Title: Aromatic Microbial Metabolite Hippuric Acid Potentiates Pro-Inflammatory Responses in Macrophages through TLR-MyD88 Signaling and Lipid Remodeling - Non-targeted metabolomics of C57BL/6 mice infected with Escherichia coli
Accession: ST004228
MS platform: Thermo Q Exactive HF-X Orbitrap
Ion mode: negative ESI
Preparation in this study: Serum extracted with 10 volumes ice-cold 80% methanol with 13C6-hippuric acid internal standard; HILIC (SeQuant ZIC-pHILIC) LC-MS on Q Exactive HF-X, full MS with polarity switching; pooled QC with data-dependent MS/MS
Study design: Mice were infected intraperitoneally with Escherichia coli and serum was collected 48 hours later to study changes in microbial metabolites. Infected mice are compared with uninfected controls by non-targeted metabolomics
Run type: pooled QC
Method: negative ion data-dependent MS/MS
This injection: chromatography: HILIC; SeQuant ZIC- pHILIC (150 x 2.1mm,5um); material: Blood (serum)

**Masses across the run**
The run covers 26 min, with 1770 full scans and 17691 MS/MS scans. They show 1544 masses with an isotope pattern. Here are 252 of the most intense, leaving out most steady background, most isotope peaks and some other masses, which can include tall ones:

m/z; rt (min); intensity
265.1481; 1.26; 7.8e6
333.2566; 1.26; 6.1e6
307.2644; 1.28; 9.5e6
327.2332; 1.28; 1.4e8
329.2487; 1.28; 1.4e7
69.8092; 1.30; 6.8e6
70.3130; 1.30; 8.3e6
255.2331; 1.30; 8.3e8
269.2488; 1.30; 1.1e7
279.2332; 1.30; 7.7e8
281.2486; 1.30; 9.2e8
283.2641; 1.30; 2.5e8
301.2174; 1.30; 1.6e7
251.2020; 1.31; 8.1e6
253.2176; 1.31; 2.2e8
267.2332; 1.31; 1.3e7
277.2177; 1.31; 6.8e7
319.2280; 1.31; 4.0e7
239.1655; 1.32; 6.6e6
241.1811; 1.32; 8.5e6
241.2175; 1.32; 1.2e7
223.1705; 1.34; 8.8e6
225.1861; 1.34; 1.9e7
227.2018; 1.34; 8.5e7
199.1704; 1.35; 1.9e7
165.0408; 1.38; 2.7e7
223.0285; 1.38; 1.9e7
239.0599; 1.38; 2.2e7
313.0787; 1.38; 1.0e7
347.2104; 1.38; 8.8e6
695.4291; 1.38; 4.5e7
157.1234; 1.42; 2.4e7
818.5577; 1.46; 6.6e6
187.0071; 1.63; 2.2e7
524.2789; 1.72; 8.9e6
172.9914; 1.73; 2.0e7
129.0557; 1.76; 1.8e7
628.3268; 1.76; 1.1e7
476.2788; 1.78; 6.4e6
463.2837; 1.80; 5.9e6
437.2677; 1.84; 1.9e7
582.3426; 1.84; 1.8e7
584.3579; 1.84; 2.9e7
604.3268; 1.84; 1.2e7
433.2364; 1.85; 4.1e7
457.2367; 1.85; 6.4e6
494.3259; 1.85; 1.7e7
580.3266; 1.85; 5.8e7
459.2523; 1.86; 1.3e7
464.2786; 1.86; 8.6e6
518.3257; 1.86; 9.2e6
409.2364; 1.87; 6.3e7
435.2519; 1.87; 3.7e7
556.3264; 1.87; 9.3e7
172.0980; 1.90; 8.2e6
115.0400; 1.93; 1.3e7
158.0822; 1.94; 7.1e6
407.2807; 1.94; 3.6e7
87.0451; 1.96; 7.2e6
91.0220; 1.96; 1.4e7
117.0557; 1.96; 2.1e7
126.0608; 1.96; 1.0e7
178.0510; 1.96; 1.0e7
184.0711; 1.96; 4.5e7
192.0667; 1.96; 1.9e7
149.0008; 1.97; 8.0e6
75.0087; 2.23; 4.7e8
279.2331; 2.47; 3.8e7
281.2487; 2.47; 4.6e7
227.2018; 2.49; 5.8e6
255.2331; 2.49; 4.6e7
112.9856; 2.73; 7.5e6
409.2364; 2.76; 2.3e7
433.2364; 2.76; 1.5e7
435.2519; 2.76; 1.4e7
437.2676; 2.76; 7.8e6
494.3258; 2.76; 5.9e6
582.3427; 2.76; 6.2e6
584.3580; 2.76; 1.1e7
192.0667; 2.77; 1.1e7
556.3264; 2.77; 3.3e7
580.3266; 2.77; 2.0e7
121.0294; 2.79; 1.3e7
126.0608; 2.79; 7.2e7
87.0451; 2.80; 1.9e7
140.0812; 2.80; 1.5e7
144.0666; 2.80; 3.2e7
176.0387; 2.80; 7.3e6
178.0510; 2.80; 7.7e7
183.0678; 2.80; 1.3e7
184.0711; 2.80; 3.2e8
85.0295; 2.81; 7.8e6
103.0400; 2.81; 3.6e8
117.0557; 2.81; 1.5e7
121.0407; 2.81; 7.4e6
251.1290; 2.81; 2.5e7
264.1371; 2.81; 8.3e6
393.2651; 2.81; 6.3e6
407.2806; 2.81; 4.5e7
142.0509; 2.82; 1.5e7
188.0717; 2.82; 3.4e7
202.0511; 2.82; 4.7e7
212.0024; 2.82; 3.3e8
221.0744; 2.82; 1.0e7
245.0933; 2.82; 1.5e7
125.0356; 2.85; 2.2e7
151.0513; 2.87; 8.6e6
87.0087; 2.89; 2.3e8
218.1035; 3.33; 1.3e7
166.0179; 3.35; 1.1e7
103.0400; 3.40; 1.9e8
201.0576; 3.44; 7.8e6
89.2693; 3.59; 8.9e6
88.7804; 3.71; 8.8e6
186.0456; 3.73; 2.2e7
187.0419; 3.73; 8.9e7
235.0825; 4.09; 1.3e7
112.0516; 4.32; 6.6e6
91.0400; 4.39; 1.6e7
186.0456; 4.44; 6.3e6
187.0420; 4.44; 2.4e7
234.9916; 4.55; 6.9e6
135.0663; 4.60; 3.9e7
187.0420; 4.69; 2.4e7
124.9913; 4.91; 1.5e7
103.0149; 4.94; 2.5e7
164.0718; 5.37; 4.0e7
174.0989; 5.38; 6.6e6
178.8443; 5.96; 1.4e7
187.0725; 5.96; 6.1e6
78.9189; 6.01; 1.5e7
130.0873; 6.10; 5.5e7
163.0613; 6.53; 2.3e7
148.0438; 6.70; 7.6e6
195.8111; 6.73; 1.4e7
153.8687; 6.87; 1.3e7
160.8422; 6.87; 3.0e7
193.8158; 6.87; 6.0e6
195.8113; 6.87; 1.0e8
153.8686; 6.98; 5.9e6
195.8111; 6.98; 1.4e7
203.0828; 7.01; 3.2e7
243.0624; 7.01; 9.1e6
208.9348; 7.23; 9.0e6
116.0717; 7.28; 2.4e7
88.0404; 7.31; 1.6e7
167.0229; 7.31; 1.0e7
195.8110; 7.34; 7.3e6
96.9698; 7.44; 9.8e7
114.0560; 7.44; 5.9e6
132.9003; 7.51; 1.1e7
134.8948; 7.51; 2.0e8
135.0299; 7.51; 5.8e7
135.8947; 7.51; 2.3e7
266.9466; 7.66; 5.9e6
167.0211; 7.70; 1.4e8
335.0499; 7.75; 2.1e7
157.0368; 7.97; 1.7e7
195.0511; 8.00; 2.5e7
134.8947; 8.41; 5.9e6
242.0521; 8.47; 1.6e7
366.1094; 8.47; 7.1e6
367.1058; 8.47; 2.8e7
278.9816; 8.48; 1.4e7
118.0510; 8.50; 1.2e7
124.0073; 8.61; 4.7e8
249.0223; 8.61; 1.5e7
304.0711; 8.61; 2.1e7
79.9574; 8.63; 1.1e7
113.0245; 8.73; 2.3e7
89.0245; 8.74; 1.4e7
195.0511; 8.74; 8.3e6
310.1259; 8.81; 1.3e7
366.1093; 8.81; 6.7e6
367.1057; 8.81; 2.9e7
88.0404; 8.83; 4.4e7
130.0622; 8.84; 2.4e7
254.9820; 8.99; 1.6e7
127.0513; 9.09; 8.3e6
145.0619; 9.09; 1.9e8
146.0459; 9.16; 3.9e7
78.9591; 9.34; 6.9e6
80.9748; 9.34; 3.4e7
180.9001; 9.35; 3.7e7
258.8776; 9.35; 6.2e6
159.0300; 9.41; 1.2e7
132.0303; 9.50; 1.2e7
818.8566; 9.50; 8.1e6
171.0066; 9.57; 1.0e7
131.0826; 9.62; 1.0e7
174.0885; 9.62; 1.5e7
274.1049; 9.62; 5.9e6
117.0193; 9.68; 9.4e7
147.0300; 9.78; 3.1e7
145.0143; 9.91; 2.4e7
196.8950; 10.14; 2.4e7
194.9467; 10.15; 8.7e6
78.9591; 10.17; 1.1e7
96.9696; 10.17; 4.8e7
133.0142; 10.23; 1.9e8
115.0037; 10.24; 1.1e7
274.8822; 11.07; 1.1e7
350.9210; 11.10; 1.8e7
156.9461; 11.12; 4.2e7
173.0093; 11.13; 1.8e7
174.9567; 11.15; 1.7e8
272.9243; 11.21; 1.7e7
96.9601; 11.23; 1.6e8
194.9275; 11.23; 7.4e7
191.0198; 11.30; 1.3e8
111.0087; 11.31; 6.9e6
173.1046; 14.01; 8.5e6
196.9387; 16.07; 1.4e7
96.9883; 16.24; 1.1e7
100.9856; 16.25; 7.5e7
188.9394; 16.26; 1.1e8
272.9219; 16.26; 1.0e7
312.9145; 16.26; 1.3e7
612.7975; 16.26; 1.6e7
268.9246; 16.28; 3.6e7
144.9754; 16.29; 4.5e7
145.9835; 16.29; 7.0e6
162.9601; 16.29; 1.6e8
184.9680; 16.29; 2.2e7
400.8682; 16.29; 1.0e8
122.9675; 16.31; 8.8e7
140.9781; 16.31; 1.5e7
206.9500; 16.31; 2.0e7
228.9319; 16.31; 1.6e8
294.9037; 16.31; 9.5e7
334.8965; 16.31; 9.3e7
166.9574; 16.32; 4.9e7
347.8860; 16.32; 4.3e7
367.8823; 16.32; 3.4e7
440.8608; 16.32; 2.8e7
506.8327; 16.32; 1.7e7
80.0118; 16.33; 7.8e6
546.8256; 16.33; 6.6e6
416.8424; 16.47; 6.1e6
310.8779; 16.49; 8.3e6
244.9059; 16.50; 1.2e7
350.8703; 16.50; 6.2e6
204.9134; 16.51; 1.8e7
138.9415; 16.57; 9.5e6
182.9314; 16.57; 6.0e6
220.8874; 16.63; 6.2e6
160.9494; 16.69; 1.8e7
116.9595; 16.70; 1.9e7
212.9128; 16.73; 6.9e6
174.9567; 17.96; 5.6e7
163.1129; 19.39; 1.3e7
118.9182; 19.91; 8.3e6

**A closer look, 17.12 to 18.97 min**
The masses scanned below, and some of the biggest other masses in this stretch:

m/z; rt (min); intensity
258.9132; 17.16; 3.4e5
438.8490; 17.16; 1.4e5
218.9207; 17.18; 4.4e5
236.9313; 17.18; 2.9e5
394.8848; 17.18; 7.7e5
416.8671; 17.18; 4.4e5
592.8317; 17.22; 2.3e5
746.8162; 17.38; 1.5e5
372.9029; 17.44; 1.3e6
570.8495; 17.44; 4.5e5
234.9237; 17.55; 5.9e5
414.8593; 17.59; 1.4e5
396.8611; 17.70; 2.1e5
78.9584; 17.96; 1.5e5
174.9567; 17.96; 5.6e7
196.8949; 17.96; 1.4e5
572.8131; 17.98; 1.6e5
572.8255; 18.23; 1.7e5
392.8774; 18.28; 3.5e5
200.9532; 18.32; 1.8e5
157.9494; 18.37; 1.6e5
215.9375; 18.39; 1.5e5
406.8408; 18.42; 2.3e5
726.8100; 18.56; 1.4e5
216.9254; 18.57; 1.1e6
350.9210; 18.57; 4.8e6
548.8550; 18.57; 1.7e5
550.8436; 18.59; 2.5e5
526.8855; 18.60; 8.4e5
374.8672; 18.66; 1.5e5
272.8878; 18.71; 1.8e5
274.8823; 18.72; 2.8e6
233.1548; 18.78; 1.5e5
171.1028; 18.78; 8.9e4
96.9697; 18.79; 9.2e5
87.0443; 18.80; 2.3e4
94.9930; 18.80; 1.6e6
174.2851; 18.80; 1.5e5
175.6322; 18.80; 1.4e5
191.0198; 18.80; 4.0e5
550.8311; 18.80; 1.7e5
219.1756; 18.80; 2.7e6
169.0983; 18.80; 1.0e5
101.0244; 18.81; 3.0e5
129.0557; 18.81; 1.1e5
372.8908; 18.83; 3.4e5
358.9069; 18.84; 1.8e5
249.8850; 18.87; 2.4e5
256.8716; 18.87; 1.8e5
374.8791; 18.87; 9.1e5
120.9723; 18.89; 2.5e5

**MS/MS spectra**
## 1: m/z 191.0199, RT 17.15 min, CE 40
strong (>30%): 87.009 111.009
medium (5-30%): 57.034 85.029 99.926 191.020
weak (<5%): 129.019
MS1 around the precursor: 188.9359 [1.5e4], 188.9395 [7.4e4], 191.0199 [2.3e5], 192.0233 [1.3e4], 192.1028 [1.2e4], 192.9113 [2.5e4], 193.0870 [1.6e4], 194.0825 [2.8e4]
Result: [M-H]- of Citric acid (C6H8O7); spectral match. O=C(O)CC(O)(CC(=O)O)C(=O)O.
Peaks:
  57.034 C3H5O-
  85.029 C4H5O2-
  87.009 C3H3O3-
  111.009 C5H3O3-
  129.019 C5H5O4-
  191.020 C6H7O7- (precursor)

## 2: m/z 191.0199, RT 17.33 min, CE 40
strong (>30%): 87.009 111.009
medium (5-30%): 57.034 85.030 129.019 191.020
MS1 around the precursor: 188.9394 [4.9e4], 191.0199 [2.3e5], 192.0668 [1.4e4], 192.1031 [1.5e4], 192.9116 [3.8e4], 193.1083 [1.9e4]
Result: Neutral formula C6H8O7 ([M-H]-); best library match Citric acid, SMILES O=C(O)CC(O)(CC(=O)O)C(=O)O.
Peaks:
  57.034 C3H5O-
  85.030 C4H5O2-
  87.009 C3H3O3-
  111.009 C5H3O3-
  129.019 C5H5O4-
  191.020 C6H7O7- (precursor)

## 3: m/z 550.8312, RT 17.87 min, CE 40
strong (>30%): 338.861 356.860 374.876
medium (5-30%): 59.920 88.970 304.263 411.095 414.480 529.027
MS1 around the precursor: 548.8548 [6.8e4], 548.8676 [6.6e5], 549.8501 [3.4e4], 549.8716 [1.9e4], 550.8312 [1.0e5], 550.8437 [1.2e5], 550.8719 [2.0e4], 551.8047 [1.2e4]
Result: Reads as inorganic or metal-containing ion. Estimated probability 0.80. The spectrum may be mixed.

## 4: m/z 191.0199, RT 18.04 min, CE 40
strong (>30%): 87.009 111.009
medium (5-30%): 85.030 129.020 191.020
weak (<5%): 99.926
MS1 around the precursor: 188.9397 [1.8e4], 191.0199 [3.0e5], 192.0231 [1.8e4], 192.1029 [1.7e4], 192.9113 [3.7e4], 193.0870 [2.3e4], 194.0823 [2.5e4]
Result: [M-H]- of C6H8O7; probably Citric acid, O=C(O)CC(O)(CC(=O)O)C(=O)O or a near isomer. Estimated probability 0.83.
Peaks:
  85.030 C4H5O2-
  87.009 C3H3O3-
  111.009 C5H3O3-
  129.020 C5H5O4-
  191.020 C6H7O7- (precursor)
Ranked candidates for C6H8O7 [M-H]-:
  Citric acid, O=C(O)CC(O)(CC(=O)O)C(=O)O, p=0.47
  other, p=0.53

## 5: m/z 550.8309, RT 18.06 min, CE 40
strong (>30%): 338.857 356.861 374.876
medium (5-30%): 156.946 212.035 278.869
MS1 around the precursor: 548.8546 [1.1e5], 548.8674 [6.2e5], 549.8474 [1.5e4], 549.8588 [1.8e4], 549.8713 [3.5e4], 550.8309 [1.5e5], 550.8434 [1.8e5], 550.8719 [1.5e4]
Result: Reads as inorganic or metal-containing ion. A better scan would help confirm this. Estimated probability 0.78. The spectrum may be mixed.

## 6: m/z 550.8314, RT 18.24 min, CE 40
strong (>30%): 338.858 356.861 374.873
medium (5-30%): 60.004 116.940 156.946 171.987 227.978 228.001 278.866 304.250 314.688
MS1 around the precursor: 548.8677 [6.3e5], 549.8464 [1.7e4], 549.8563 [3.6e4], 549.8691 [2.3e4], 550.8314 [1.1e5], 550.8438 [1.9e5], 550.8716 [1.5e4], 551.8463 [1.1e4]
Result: Reads as inorganic or metal-containing ion. Estimated probability 0.80. The spectrum may be mixed.

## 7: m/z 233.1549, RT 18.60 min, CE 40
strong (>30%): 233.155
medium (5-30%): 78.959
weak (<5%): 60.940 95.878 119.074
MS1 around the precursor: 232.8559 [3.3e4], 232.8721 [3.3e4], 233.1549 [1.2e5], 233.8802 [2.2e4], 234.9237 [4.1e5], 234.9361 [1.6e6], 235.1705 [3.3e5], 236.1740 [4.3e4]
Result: Best ion formula, uncertain: C15H21O2-.

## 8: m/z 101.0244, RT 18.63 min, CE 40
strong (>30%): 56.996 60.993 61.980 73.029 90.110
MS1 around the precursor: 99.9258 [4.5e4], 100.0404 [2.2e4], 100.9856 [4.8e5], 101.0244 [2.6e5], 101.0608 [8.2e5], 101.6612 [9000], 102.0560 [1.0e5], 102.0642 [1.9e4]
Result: Composition C4H5O3-; not identified further. The spectrum may be mixed.

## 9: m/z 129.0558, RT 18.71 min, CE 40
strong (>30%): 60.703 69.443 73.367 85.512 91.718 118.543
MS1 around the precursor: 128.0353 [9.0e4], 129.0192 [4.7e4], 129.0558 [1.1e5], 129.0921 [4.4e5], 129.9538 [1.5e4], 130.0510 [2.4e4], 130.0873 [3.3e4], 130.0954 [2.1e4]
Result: Composition C6H9O3-; not identified further. A better scan would help confirm this. Much of the strong signal is not assigned to this ion. The spectrum may be mixed.

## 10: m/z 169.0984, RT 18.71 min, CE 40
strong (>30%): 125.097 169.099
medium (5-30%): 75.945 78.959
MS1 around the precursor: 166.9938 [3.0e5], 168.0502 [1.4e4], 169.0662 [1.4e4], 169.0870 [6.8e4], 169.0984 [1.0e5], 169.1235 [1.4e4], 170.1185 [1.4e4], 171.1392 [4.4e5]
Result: Composition C8H13N2O2-; not identified further.

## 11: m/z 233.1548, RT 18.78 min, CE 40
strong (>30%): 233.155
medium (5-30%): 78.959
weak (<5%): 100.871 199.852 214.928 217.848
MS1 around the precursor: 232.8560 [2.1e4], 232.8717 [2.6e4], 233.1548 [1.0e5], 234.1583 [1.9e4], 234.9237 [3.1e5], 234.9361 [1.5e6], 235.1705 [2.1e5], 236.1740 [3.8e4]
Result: Best ion formula, uncertain: C15H21O2-.

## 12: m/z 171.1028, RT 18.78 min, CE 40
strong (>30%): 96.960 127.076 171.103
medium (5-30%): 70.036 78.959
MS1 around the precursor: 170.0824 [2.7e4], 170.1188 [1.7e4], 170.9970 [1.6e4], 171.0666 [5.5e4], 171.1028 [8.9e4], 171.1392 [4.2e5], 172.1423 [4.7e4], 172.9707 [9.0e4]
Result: Best ion formula, uncertain: C9H15O3-. The spectrum may be mixed.

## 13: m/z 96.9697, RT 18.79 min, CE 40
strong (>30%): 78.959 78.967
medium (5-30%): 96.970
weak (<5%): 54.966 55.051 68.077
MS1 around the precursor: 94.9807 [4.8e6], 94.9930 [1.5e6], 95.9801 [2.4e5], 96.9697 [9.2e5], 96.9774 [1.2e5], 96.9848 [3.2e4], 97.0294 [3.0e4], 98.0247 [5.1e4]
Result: Reads as inorganic or metal-containing ion. Estimated probability 0.65.

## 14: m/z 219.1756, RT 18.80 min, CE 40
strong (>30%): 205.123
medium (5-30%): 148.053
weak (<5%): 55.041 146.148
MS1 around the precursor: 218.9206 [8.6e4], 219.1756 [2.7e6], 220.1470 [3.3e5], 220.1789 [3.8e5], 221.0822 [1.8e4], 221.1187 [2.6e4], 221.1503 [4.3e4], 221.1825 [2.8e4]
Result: Best ion formula, uncertain: C15H23O-. Much of the strong signal is not assigned to this ion.

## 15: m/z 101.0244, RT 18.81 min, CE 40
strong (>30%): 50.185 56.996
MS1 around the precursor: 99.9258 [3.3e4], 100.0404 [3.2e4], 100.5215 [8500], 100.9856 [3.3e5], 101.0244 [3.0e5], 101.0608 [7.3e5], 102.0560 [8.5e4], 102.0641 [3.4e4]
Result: Composition C4H5O3-; not identified further. A better scan would help confirm this. The spectrum may be mixed.

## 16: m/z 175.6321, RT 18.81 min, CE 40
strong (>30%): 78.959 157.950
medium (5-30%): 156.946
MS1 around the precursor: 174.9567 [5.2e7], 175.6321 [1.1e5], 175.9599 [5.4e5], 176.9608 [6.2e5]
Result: Reads as inorganic or metal-containing ion. Estimated probability 0.80. The spectrum may be mixed.

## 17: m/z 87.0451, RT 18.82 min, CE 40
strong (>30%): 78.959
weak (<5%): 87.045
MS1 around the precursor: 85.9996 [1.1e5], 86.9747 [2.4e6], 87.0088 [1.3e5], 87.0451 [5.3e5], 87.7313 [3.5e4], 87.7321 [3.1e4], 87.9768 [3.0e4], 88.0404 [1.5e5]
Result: Best ion formula, uncertain: C4H7O2-. Much of the strong signal is not assigned to this ion. The spectrum may be mixed.

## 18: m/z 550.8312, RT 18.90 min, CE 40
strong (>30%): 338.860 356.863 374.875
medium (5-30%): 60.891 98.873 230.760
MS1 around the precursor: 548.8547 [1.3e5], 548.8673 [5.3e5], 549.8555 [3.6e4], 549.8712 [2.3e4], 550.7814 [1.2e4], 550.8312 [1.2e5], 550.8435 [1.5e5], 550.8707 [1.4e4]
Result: Reads as inorganic or metal-containing ion. Estimated probability 0.80. The spectrum may be mixed.

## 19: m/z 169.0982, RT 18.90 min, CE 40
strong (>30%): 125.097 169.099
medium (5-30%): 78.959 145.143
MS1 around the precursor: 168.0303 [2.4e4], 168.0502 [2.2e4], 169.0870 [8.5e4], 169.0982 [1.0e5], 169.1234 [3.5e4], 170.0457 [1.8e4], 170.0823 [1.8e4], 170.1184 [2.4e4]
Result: Composition C8H13N2O2-; not identified further. A better scan would help confirm this. The spectrum may be mixed.

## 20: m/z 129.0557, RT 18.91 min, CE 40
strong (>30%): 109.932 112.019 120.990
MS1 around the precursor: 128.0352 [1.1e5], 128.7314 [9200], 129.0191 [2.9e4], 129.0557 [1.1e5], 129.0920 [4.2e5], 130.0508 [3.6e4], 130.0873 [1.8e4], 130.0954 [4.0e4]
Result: Best ion formula, uncertain: C6H9O3-. The spectrum may be mixed.

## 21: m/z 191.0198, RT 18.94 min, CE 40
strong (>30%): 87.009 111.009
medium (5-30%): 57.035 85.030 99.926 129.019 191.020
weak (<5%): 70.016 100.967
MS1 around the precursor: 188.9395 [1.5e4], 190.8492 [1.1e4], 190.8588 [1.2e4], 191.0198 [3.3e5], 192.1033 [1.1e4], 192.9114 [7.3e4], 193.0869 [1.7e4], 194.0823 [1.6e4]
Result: Citric acid, C6H8O7, [M-H]-, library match (level 2). SMILES O=C(O)CC(O)(CC(=O)O)C(=O)O.
Peaks:
  57.035 C3H5O-
  85.030 C4H5O2-
  87.009 C3H3O3-
  111.009 C5H3O3-
  129.019 C5H5O4-
  191.020 C6H7O7- (precursor)

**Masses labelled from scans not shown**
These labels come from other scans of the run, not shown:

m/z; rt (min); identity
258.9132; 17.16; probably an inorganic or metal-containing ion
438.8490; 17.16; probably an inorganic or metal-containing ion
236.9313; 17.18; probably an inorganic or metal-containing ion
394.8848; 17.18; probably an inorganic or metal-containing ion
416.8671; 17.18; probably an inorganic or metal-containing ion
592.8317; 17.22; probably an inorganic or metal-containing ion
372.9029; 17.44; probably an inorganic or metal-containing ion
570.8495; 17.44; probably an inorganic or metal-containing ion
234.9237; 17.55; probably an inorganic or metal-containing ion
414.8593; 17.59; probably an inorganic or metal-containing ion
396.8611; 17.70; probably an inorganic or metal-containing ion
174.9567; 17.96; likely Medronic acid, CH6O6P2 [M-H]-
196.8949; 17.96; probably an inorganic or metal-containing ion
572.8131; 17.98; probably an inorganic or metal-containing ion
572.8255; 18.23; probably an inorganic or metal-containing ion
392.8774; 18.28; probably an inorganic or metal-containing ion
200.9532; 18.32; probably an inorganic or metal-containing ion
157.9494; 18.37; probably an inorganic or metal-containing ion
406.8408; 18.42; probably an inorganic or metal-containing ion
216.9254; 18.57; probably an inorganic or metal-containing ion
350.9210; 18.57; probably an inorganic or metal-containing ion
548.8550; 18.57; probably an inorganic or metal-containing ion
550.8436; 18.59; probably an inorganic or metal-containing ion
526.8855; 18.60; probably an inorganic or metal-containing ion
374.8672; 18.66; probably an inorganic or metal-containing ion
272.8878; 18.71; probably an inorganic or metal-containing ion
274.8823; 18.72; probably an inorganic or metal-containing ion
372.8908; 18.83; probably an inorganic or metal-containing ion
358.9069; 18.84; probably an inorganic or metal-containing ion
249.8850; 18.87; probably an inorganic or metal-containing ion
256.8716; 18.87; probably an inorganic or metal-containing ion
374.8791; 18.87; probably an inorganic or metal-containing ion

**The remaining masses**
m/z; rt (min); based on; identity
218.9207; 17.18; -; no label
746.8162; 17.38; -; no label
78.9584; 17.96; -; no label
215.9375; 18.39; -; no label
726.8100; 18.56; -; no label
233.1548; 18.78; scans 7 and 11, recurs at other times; tentatively C15H21O2- (perhaps background, or a peak's tail)
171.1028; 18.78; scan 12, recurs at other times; tentatively C9H15O3- (the spectrum may be mixed) (perhaps background, or a peak's tail)
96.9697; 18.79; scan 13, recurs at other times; probably an inorganic or metal-containing ion (perhaps background, or a peak's tail)
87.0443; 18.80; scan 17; tentatively C4H7O2- (the spectrum may be mixed)
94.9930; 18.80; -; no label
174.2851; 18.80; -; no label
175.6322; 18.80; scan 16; probably an inorganic or metal-containing ion
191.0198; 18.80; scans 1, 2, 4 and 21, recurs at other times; putatively Citric acid, C6H8O7 [M-H]- (perhaps background, or a peak's tail)
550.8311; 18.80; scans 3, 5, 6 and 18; probably an inorganic or metal-containing ion
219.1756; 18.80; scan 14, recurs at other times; tentatively C15H23O- (the spectrum may be mixed) (perhaps background, or a peak's tail)
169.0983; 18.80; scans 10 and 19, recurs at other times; probably C8H13N2O2- (perhaps background, or a peak's tail)
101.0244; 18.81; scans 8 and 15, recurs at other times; probably C4H5O3- (the spectrum may be mixed) (perhaps background, or a peak's tail)
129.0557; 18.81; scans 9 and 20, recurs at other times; probably C6H9O3- (the spectrum may be mixed) (perhaps background, or a peak's tail)
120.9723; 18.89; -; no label